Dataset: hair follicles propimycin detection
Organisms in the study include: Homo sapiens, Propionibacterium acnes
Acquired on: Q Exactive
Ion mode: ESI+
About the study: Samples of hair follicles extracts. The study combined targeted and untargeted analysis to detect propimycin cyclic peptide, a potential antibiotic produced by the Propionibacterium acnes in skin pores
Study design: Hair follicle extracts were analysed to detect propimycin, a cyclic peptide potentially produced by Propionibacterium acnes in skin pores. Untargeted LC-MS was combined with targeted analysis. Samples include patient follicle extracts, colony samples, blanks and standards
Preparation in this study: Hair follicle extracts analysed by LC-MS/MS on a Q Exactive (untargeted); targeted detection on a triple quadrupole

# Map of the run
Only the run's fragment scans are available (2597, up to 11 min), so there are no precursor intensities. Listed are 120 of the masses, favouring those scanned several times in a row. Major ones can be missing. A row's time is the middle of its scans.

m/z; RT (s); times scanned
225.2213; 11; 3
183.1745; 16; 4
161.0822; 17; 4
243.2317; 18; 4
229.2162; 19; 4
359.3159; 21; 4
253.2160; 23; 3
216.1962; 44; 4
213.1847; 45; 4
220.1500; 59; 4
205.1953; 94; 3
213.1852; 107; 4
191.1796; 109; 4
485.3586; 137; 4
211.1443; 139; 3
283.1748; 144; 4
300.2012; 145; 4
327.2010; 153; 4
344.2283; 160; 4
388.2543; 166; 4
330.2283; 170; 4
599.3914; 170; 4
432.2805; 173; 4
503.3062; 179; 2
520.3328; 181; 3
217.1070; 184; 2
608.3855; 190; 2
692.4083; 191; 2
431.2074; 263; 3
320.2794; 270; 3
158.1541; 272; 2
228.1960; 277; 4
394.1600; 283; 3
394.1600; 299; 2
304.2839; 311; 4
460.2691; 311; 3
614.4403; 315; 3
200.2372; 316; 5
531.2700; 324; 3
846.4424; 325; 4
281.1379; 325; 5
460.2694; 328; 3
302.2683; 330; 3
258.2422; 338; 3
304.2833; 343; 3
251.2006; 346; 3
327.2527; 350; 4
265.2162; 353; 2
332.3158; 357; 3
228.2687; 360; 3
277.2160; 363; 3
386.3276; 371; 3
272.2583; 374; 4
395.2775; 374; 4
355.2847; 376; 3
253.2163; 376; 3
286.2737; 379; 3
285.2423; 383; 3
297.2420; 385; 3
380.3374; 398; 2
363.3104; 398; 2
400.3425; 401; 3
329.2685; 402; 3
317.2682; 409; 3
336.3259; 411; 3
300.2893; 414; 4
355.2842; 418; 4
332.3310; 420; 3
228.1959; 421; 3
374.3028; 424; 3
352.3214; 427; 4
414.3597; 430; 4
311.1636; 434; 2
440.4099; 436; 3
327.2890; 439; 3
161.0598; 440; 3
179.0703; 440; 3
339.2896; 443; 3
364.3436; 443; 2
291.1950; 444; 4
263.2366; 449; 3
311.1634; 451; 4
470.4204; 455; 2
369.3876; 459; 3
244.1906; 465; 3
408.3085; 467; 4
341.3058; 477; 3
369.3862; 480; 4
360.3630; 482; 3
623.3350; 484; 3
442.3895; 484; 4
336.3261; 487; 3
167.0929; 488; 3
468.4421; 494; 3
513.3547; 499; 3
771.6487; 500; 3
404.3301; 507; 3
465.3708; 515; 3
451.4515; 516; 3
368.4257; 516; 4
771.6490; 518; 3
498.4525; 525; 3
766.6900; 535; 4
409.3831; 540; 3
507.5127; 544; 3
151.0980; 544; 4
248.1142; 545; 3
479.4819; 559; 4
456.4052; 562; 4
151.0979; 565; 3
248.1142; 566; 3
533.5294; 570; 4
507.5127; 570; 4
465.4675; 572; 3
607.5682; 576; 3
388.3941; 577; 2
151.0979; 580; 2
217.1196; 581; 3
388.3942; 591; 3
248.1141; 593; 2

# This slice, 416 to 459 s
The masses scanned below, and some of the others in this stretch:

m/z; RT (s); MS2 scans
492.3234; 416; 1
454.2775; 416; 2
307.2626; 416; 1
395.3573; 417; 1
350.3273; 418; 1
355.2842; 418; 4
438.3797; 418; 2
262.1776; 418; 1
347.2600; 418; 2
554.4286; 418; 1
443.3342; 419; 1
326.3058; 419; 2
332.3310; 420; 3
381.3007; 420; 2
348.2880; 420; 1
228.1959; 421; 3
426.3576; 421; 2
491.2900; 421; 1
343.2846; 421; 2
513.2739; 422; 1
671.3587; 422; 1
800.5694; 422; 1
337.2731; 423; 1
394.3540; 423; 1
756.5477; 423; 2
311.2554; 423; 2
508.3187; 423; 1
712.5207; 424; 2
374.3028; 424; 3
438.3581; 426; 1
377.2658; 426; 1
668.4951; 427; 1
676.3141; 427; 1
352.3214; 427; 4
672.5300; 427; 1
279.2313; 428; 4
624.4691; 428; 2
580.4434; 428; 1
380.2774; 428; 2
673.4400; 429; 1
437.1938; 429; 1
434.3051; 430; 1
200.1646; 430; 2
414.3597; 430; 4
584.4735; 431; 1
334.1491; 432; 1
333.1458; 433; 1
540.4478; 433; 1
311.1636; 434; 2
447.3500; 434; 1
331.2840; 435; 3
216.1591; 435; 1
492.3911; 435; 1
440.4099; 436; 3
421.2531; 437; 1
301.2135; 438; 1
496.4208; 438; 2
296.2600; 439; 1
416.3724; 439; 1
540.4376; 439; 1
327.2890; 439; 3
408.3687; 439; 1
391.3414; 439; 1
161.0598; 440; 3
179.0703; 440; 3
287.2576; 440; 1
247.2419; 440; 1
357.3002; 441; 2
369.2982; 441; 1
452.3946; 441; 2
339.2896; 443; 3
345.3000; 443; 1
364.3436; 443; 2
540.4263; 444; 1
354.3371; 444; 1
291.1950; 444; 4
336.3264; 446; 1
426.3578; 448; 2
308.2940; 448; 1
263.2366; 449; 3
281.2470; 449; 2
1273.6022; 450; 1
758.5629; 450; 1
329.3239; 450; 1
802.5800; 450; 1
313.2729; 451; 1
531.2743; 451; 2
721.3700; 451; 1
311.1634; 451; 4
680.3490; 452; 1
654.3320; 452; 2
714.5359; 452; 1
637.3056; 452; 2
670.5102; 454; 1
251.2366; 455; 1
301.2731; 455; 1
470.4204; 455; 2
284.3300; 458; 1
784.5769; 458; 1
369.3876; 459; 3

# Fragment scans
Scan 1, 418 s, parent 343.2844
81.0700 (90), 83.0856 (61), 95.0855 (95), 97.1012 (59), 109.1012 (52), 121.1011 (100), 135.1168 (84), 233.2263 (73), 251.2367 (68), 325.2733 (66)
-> Lipid MG 17:1 (C20H38O4, [M+H]+); chains and positions are not fixed. (p = 0.96)

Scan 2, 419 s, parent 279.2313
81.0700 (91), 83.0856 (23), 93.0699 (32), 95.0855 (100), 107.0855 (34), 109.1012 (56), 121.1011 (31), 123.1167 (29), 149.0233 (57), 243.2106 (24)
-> Precursor loses 2 H2O to 243.2106. Assigned product ions: 109.1012 C8H13+, 107.0855 C8H11+, 95.0855 C7H11+, 81.0700 C6H9+. Ion formula C18H31O2+; adduct and structure open. (p = 1.00) Likely class: Fatty Acyls.

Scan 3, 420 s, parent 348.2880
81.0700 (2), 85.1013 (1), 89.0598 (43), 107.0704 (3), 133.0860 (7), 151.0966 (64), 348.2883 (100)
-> Ion formula C20H39NNaO2+; adduct and structure open. Another ion of the same compound would help confirm this. (p = 0.90)

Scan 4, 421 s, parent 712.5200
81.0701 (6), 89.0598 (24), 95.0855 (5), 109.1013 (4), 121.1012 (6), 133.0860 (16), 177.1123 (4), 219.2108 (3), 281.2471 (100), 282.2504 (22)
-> Assigned ions: 281.2471 C18H33O2+, 133.0860 C6H13O3+, 89.0598 C4H9O2+, 81.0701 C6H9+. Ion C36H74NO12+, likely [M+NH4]+ of C36H70O12; structure open. (p = 0.94). Likely class: Fatty Acyls.
Possible structures for C36H70O12 [M+NH4]+ (probability):
- 0.07 CCCCCCC(O)CC=CCCCCCCCC(=O)OCCOCCOCCOCCOCCOCCOCCOCCOCCO (in silico)
- 0.03 CCCCCCC=CCCCCCCCC(=O)OCCOCCOCCOCCOCCOCCOCCOCCOCCOCCO (in silico)
- 0.90 other

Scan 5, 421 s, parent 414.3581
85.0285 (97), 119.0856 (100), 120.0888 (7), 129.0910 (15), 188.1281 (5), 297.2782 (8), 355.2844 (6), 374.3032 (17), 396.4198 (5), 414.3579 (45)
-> Level 3: CAR 17:0 | C24H47NO4 | [M+H]+.

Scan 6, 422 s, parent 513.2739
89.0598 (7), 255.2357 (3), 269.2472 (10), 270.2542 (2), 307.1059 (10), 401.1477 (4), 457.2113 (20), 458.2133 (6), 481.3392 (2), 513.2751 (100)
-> Precursor loses C4H8 to 457.2113. Ion C28H43NaO5P+, likely [M+Na]+ of C28H43O5P; structure open. Another ion of the same compound would help confirm this. (p = 0.70)

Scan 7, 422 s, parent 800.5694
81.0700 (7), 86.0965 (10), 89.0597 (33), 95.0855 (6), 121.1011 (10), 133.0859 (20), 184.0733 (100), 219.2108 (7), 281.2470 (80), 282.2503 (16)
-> Fragments with one fitting formula: 95.0855 C7H11+, 89.0597 C4H9O2+, 86.0965 C5H12N+, 81.0700 C6H9+. Often a marker: 89.0597 (polyethylene glycol unit); isomers are possible. Formula: undetermined. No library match.

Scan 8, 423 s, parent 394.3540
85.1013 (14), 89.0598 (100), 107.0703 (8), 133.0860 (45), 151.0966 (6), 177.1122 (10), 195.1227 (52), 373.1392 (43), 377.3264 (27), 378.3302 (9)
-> Ion C21H48NO5+, likely [M+NH4]+ of C21H44O5; structure open. (p = 0.93). Likely class: Organooxygen compounds.
Possible structures for C21H44O5 [M+NH4]+ (probability):
- 0.13 2-[2-[2-(2-tridecoxyethoxy)ethoxy]ethoxy]ethanol, CCCCCCCCCCCCCOCCOCCOCCOCCO
- 0.06 2-[2-[2-(2-tridecan-7-yloxyethoxy)ethoxy]ethoxy]ethanol, CCCCCCC(CCCCCC)OCCOCCOCCOCCO
- 0.04 CCCCCCCCCCCC(C)OCCOCCOCCOCCO (in silico)
- 0.77 other

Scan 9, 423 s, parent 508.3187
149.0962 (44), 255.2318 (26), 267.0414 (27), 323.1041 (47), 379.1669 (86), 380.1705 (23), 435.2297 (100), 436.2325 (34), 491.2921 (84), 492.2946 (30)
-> Appears at about the same time as scan 6, and the two masses fit one molecule, C28H43O5P, as [M+Na]+ there and [M+NH4]+ here. The ion is then C28H47NO5P+.

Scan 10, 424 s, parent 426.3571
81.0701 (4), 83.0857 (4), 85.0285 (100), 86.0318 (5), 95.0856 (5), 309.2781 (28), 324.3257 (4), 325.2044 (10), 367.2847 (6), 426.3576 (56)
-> Peaks explained: 367.2847 C22H39O4+, 309.2781 C20H37O2+, 95.0856 C7H11+, 85.0285 C4H5O2+, 83.0857 C6H11+, 81.0701 C6H9+. Level 3: CAR 18:1 | C25H47NO4 | [M+H]+.

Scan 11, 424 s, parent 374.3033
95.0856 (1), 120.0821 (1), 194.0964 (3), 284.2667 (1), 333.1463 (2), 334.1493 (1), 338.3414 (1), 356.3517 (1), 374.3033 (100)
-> Best ion formula, uncertain: C24H40NO2+. This scan alone may not settle the call.

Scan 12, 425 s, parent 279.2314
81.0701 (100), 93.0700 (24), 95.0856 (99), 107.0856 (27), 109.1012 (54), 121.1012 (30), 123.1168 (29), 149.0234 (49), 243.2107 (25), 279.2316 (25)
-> Precursor loses 2 H2O to 243.2107. Probably FA 18:3, C18H30O2, as [M+H]+. (p = 0.82)

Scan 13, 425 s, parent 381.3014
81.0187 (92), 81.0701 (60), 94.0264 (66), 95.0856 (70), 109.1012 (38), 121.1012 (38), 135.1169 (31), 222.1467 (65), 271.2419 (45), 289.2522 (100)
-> Assigned ions: 289.2522 C20H33O+, 271.2419 C20H31+, 95.0856 C7H11+, 81.0701 C6H9+. Probably MG 20:3, C23H40O4, as [M+H]+. (p = 0.74)

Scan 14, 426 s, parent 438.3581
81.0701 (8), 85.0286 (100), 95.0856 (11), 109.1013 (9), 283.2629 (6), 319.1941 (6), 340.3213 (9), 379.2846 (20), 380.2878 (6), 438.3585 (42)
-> Assigned product ions: 379.2846 C23H39O4+, 95.0856 C7H11+, 85.0286 C4H5O2+. Lipid: CAR 19:2 (C26H47NO4, [M+H]+).

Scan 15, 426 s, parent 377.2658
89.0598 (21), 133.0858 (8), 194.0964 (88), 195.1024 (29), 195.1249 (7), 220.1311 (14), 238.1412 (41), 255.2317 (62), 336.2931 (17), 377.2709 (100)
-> Fragments with one fitting formula: 89.0598 C4H9O2+. Often a marker: 89.0598 (polyethylene glycol unit); isomers are possible. Candidate ion formulas, none certain: C18H37N2O6+ 0.09. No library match.

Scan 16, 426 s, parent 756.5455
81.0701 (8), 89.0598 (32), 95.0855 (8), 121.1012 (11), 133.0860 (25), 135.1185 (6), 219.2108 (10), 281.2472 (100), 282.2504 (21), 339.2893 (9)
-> Assigned product ions: 281.2472 C18H33O2+, 219.2108 C16H27+, 133.0860 C6H13O3+, 89.0598 C4H9O2+. Ion C38H78NO13+, likely [M+NH4]+ of C38H74O13; structure open. (p = 0.92).
Possible structures for C38H74O13 [M+NH4]+ (probability):
- 0.10 CCCCCCC=CCCCCCCCC(=O)OCCOCCOCCOCCOCCOCCOCCOCCOCCOCCOCCO (in silico)
- 0.03 CCCCCCC(O)CC=CCCCCCCCC(=O)OCCOCCOCCOCCOCCOCCOCCOCCOCCOCCO (in silico)
- 0.87 other

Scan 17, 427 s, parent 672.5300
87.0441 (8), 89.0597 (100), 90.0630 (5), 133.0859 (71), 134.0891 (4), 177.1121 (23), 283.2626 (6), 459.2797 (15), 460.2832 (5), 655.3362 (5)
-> Ion C34H74NO11+, likely [M+NH4]+ of C34H70O11; structure open. (p = 0.91).
Possible structures for C34H70O11 [M+NH4]+ (probability):
- 0.28 CCCCCCCCCCCCCCOCCOCCOCCOCCOCCOCCOCCOCCOCCOCCO
- 0.05 CCCCCCCCCCCCC(C)OCCOCCOCCOCCOCCOCCOCCOCCOCCOCCO (in silico)
- 0.67 other

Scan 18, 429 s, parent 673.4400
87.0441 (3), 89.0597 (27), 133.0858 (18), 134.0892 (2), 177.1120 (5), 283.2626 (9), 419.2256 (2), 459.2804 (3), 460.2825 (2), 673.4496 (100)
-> Fragments with one fitting formula: 89.0597 C4H9O2+, 87.0441 C4H7O2+. Often a marker: 89.0597 (polyethylene glycol unit); isomers are possible. Formula: undetermined. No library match.

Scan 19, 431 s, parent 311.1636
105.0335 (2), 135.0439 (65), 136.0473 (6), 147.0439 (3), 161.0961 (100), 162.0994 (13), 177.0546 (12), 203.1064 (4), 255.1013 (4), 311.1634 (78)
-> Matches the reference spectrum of Avobenzone. Formula C20H22O3, ion [M+H]+, structure COc1ccc(C(=O)CC(=O)c2ccc(C(C)(C)C)cc2)cc1. Belongs to Phenylpropanoids and polyketides > Linear 1,3-diarylpropanoids.

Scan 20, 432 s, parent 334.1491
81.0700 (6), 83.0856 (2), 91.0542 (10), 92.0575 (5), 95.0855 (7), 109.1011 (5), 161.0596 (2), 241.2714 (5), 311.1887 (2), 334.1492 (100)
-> Fragments with one fitting formula: 109.1011 C8H13+, 95.0855 C7H11+, 91.0542 C7H7+, 83.0856 C6H11+, 81.0700 C6H9+. Often a marker: 91.0542 (benzyl or tropylium); isomers are possible. Candidate ion formulas, none certain: C14H24NO8+ 0.29. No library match.

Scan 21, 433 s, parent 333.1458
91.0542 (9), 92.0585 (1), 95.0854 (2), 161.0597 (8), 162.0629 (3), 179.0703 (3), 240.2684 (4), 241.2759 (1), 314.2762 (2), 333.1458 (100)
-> Comes out with scan 19, and together they fit one molecule, C20H22O3, as [M+H]+ there and [M+Na]+ here. [M+Na]+ of C20H22O3: Avobenzone, COc1ccc(C(=O)CC(=O)c2ccc(C(C)(C)C)cc2)cc1. (p = 0.91) Likely class: Linear 1,3-diarylpropanoids. Another ion of the same compound would help confirm this.

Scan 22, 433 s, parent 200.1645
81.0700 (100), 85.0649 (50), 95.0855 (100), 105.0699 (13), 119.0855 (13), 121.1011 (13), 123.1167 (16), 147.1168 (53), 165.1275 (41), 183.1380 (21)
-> Assigned ions: 147.1168 C11H15+, 95.0855 C7H11+, 85.0649 C5H9O+, 81.0700 C6H9+. Ion formula C11H22NO2+; adduct and structure open. (p = 0.96)

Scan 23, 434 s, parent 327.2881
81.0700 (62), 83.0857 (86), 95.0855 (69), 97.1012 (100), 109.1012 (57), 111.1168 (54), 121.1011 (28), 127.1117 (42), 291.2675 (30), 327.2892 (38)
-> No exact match. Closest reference: Lactobacillic acid, CCCCCCC1CC1CCCCCCCCCC(=O)O ([M+H]+ 297.2788), shifted by +30.0106 (+CH2O). 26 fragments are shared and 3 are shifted. Likely C20H38O3, observed as [M+H]+. Treat the relationship as a lead only.

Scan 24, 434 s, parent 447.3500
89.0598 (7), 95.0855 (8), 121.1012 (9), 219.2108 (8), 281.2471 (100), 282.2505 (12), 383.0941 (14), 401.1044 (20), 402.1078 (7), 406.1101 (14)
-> Fragments with one fitting formula: 95.0855 C7H11+, 89.0598 C4H9O2+. Formula: undetermined. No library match.

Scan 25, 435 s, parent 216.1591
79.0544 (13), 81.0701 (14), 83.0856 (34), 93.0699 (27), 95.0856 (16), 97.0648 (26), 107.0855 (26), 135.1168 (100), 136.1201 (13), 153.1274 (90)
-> Fragment formulas: 153.1274 C10H17O+, 93.0699 C7H9+, 83.0856 C6H11+. Ion C11H22NO3+, likely [M+NH4]+ of C11H18O3; structure open. (p = 0.82)

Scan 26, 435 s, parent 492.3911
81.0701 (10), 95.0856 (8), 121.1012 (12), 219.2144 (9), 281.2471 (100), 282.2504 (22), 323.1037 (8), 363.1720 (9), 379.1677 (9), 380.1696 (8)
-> Fragments with one fitting formula: 95.0856 C7H11+, 81.0701 C6H9+. Formula: undetermined. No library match.

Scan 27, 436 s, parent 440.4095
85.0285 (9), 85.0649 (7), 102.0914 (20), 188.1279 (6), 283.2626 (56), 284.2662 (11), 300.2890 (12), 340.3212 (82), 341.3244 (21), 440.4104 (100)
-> Ion C27H54NO3+, likely [M+H]+ of C27H53NO3; structure open. (p = 0.94).
Possible structures for C27H53NO3 [M+H]+ (probability):
- 0.20 CCCCCCCCCCCCCCCC(=O)OCCN1C(C)(C)CC(O)CC1(C)C (in silico)
- 0.80 other

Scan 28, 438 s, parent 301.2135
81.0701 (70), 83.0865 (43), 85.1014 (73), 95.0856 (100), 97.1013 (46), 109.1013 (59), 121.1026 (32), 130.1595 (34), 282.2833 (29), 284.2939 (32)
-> Fragments with one fitting formula: 109.1013 C8H13+, 97.1013 C7H13+, 95.0856 C7H11+, 85.1014 C6H13+, 81.0701 C6H9+. Formula: undetermined. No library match.

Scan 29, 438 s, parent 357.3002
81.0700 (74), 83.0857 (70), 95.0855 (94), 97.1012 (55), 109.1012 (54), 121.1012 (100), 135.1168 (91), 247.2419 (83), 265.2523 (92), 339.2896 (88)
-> Fragments: 265.2523 C18H33O+, 95.0855 C7H11+. [M+H]+ of MG 18:1, C21H40O4; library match, given at the level the spectrum supports. Double-bond position and branching are not determined.

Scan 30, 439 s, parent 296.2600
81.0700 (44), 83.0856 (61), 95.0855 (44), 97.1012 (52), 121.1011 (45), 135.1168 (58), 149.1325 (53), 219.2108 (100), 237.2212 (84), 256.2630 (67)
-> Best ion formula, uncertain: C18H34NO2+. (p = 0.74)

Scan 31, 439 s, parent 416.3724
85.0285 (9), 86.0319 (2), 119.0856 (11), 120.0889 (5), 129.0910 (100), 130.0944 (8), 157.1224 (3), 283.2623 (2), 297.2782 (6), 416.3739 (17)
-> Candidate ion formulas, none certain: C24H50NO4+ 0.68. Assuming C24H50NO4+: peaks explained: 297.2782 C19H37O2+, 129.0910 C7H13O2+, 119.0856 C9H11+, 85.0285 C4H5O2+. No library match.

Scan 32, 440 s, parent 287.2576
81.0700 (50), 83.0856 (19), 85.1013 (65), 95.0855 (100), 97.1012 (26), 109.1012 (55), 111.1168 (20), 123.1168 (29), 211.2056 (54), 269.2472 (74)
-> Fragments: 269.2472 C17H33O2+, 109.1012 C8H13+, 97.1012 C7H13+, 95.0855 C7H11+, 85.1013 C6H13+, 81.0700 C6H9+. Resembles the [M+H]+ spectrum of MG 15:0 (m/z 317.2686); the precursor differs by -CH2O. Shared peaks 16, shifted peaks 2. Ion C17H35O3+, neutral C17H34O3. The formula is firmer than the structure.

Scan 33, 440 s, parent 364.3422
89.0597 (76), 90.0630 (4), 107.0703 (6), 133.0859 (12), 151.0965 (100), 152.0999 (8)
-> Ion C20H46NO4+, likely [M+NH4]+ of C20H42O4; structure open. (p = 0.96). Likely class: Organooxygen compounds.
Possible structures for C20H42O4 [M+NH4]+ (probability):
- 0.59 2-[2-(2-tetradecoxyethoxy)ethoxy]ethanol, CCCCCCCCCCCCCCOCCOCCOCCO
- 0.41 other

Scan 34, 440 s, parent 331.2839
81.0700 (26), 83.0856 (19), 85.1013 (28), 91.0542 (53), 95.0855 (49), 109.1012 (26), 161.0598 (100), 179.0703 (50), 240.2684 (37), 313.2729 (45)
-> Precursor loses H2O to 313.2729. Assigned ions: 313.2729 C19H37O3+, 95.0855 C7H11+, 91.0542 C7H7+, 85.1013 C6H13+. Ion formula C19H39O4+; adduct and structure open. (p = 1.00)

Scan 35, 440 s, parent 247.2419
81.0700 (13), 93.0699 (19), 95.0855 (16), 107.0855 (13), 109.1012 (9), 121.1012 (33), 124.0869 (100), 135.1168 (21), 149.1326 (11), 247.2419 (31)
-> Ion formula C18H31+; adduct and structure open. May be an in-source fragment. (p = 1.00)

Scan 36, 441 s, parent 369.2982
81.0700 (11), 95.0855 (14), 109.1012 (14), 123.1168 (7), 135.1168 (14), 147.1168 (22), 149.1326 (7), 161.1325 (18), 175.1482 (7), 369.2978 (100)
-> Comes out with scan 33, and the two masses fit one molecule, C20H42O4, as [M+NH4]+ there and [M+Na]+ here. [M+Na]+ of C20H42O4; a weak lead is 2-[2-(2-tetradecoxyethoxy)ethoxy]ethanol, CCCCCCCCCCCCCCOCCOCCOCCO or something close to it. Another ion of the same compound would help confirm this. (p = 0.56)

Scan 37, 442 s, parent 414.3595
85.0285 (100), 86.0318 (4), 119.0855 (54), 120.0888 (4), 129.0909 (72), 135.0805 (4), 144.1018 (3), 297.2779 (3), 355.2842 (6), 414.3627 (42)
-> Lipid: CAR 17:0 (C24H47NO4, [M+H]+).

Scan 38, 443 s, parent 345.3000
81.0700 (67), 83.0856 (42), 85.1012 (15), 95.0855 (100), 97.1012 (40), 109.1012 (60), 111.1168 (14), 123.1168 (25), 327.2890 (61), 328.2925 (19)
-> Precursor loses H2O to 327.2890. Probably MG 17:0, C20H40O4, as [M+H]+. (p = 0.70)

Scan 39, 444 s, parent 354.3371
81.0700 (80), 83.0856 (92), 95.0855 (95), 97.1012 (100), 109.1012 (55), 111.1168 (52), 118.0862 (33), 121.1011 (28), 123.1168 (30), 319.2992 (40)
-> Ion formula C22H44NO2+; adduct and structure open. (p = 0.96)

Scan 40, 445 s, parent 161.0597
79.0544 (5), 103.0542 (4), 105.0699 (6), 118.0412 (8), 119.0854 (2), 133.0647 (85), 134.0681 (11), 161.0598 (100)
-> Ion formula C10H9O2+; adduct and structure open. May be an in-source fragment. (p = 0.99)

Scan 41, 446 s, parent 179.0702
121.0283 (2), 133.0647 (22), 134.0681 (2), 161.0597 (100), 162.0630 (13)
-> Ion formula C10H11O3+; adduct and structure open. May be an in-source fragment. (p = 1.00)

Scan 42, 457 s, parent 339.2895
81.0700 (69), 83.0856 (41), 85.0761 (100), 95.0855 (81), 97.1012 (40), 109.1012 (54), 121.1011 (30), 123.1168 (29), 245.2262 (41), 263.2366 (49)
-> This mass peaks at the same time as that of scan 29, and the two masses fit one molecule, C21H40O4, as [M+H]+ there and [M+H-H2O]+ here. So this ion is probably C21H39O3+.
Possible structures for C21H38O3 [M+H]+ (probability):
- 0.18 3-hydroxypropyl (9Z,12Z)-octadeca-9,12-dienoate, CCCCCC=CCC=CCCCCCCCC(=O)OCCCO
- 0.82 other

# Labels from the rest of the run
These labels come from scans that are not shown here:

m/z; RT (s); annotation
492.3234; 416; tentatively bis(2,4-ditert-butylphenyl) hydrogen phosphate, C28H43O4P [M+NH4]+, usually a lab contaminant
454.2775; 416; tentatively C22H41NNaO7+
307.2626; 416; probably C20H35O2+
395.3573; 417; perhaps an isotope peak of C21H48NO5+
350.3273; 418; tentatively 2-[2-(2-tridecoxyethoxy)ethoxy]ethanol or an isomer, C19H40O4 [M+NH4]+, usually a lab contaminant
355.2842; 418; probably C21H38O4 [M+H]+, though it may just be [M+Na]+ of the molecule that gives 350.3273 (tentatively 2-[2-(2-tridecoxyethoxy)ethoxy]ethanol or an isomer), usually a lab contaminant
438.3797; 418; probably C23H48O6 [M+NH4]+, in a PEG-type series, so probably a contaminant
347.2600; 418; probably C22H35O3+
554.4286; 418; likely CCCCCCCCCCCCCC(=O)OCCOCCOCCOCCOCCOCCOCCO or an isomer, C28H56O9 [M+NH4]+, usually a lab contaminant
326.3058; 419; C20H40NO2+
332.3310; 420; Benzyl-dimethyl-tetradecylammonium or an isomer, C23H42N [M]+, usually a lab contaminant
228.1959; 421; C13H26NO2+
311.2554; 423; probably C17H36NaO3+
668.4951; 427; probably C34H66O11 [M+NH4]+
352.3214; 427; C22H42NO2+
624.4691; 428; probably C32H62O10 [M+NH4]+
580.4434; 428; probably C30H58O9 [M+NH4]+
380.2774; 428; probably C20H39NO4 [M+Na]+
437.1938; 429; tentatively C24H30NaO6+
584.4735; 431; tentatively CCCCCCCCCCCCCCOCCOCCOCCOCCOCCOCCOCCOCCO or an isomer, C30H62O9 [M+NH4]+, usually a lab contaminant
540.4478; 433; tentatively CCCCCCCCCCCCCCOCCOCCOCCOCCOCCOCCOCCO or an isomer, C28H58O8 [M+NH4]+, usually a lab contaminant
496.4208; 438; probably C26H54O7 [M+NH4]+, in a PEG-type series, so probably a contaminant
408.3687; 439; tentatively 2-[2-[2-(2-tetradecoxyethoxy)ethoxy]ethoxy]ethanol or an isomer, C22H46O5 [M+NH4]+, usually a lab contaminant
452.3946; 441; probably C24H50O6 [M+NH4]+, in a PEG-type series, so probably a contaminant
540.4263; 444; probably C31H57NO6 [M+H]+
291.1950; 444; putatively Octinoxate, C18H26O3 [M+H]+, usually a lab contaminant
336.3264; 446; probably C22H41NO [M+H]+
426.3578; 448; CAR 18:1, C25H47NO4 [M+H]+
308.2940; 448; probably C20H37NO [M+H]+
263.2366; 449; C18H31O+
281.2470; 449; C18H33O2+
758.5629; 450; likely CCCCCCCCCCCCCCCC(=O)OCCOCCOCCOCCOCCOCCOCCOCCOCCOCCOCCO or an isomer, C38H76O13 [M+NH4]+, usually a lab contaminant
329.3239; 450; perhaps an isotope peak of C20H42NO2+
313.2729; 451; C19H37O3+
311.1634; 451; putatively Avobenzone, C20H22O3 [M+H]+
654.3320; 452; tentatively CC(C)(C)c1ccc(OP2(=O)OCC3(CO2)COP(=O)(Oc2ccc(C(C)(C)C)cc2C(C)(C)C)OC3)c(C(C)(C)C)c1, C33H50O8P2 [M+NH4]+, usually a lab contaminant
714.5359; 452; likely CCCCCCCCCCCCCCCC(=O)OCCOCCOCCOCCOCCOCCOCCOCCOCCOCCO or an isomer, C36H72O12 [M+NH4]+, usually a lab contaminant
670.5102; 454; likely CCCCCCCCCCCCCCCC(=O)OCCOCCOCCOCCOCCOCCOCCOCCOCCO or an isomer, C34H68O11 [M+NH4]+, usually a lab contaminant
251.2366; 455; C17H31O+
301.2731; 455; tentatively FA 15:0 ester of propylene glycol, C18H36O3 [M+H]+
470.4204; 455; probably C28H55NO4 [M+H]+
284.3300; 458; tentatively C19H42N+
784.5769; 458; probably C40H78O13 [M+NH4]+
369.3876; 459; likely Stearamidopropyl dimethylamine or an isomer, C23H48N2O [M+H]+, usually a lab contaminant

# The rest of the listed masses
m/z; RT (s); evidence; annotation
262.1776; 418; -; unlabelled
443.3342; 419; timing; probably [M+Na]+ of the molecule that gives 438.3797 (C23H48O6), in a PEG-type series, so probably a contaminant
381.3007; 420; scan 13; likely MG 20:3, C23H40O4 [M+H]+
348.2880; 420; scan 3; probably C20H39NNaO2+
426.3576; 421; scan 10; CAR 18:1, C25H47NO4 [M+H]+
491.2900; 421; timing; probably [M+H]+ of the molecule that gives 513.2739 (C28H43O5P)
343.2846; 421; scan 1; MG 17:1, C20H38O4 [M+H]+
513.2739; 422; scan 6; probably C28H43O5P [M+Na]+
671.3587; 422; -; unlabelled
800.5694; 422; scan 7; unlabelled
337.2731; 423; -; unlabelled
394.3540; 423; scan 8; probably C21H44O5 [M+NH4]+, in a PEG-type series, so probably a contaminant
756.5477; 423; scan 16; probably C38H74O13 [M+NH4]+
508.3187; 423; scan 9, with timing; probably [M+NH4]+ of the molecule that gives 513.2739 (C28H43O5P)
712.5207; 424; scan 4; probably C36H70O12 [M+NH4]+
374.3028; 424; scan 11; tentatively C24H40NO2+
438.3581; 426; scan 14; CAR 19:2, C26H47NO4 [M+H]+
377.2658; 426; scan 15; unlabelled
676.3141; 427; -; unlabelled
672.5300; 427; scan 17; probably C34H70O11 [M+NH4]+, in a PEG-type series, so probably a contaminant
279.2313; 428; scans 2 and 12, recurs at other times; likely FA 18:3, C18H30O2 [M+H]+ (perhaps background, or a peak's tail)
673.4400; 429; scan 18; unlabelled
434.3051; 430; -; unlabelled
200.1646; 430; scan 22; C11H22NO2+
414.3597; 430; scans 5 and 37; CAR 17:0, C24H47NO4 [M+H]+
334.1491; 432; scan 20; unlabelled
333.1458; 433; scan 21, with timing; probably [M+Na]+ of the molecule that gives 311.1636 (putatively Avobenzone)
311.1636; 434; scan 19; putatively Avobenzone, C20H22O3 [M+H]+
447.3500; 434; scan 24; unlabelled
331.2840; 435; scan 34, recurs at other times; C19H39O4+ (perhaps background, or a peak's tail)
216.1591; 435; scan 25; probably C11H18O3 [M+NH4]+
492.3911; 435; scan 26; unlabelled
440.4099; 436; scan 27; probably C27H53NO3 [M+H]+
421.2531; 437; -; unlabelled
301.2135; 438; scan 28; unlabelled
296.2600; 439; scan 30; tentatively C18H34NO2+
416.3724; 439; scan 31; unlabelled
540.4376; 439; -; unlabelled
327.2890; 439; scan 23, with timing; probably [M+H-H2O]+ of the molecule that gives 345.3000 (likely MG 17:0)
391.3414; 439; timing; probably [M+H]+ of the molecule that gives 408.3687 (C22H46O5), usually a lab contaminant
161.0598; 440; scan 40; C10H9O2+
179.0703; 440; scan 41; C10H11O3+
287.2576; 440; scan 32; probably C17H34O3 [M+H]+
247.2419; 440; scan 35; C18H31+
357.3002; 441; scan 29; putatively MG 18:1, C21H40O4 [M+H]+
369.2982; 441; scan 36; tentatively 2-[2-(2-tetradecoxyethoxy)ethoxy]ethanol or an isomer, C20H42O4 [M+Na]+, usually a lab contaminant
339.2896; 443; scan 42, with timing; probably [M+H-H2O]+ of the molecule that gives 357.3002 (putatively MG 18:1)
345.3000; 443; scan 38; likely MG 17:0, C20H40O4 [M+H]+
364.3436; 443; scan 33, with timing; probably [M+NH4]+ of the molecule that gives 369.2982 (tentatively 2-[2-(2-tetradecoxyethoxy)ethoxy]ethanol or an isomer), usually a lab contaminant
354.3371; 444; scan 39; C22H44NO2+
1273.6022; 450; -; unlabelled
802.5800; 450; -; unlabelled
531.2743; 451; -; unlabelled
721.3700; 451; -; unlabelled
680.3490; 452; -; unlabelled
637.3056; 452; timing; probably [M+H]+ of the molecule that gives 654.3320 (C33H50O8P2), usually a lab contaminant

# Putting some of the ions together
- At 418 s, 2 masses probably come from one molecule, C23H48O6, in a PEG-type series, so probably a contaminant: 438.3797 [M+NH4]+ and 443.3342 [M+Na]+.
- At 422 s, 3 masses probably come from one molecule, C28H43O5P: 513.2739 [M+Na]+, 491.2900 [M+H]+ and 508.3187 [M+NH4]+.
- At 434 s, 2 masses probably come from one molecule, putatively Avobenzone (C20H22O3): 311.1636 [M+H]+ and 333.1458 [M+Na]+.
- At 439 s, 2 masses probably come from one molecule, tentatively 2-[2-[2-(2-tetradecoxyethoxy)ethoxy]ethoxy]ethanol or an isomer (C22H46O5), usually a lab contaminant: 408.3687 [M+NH4]+ and 391.3414 [M+H]+.
- At 441 s, 2 masses probably come from one molecule, putatively MG 18:1 (C21H40O4): 357.3002 [M+H]+ and 339.2896 [M+H-H2O]+.
- At 441 s, 2 masses probably come from one molecule, tentatively 2-[2-(2-tetradecoxyethoxy)ethoxy]ethanol or an isomer (C20H42O4), usually a lab contaminant: 369.2982 [M+Na]+ and 364.3436 [M+NH4]+.
- At 443 s, 2 masses probably come from one molecule, likely MG 17:0 (C20H40O4): 345.3000 [M+H]+ and 327.2890 [M+H-H2O]+.
- At 452 s, 2 masses probably come from one molecule, tentatively CC(C)(C)c1ccc(OP2(=O)OCC3(CO2)COP(=O)(Oc2ccc(C(C)(C)C)cc2C(C)(C)C)OC3)c(C(C)(C)C)c1 (C33H50O8P2), usually a lab contaminant: 654.3320 [M+NH4]+ and 637.3056 [M+H]+.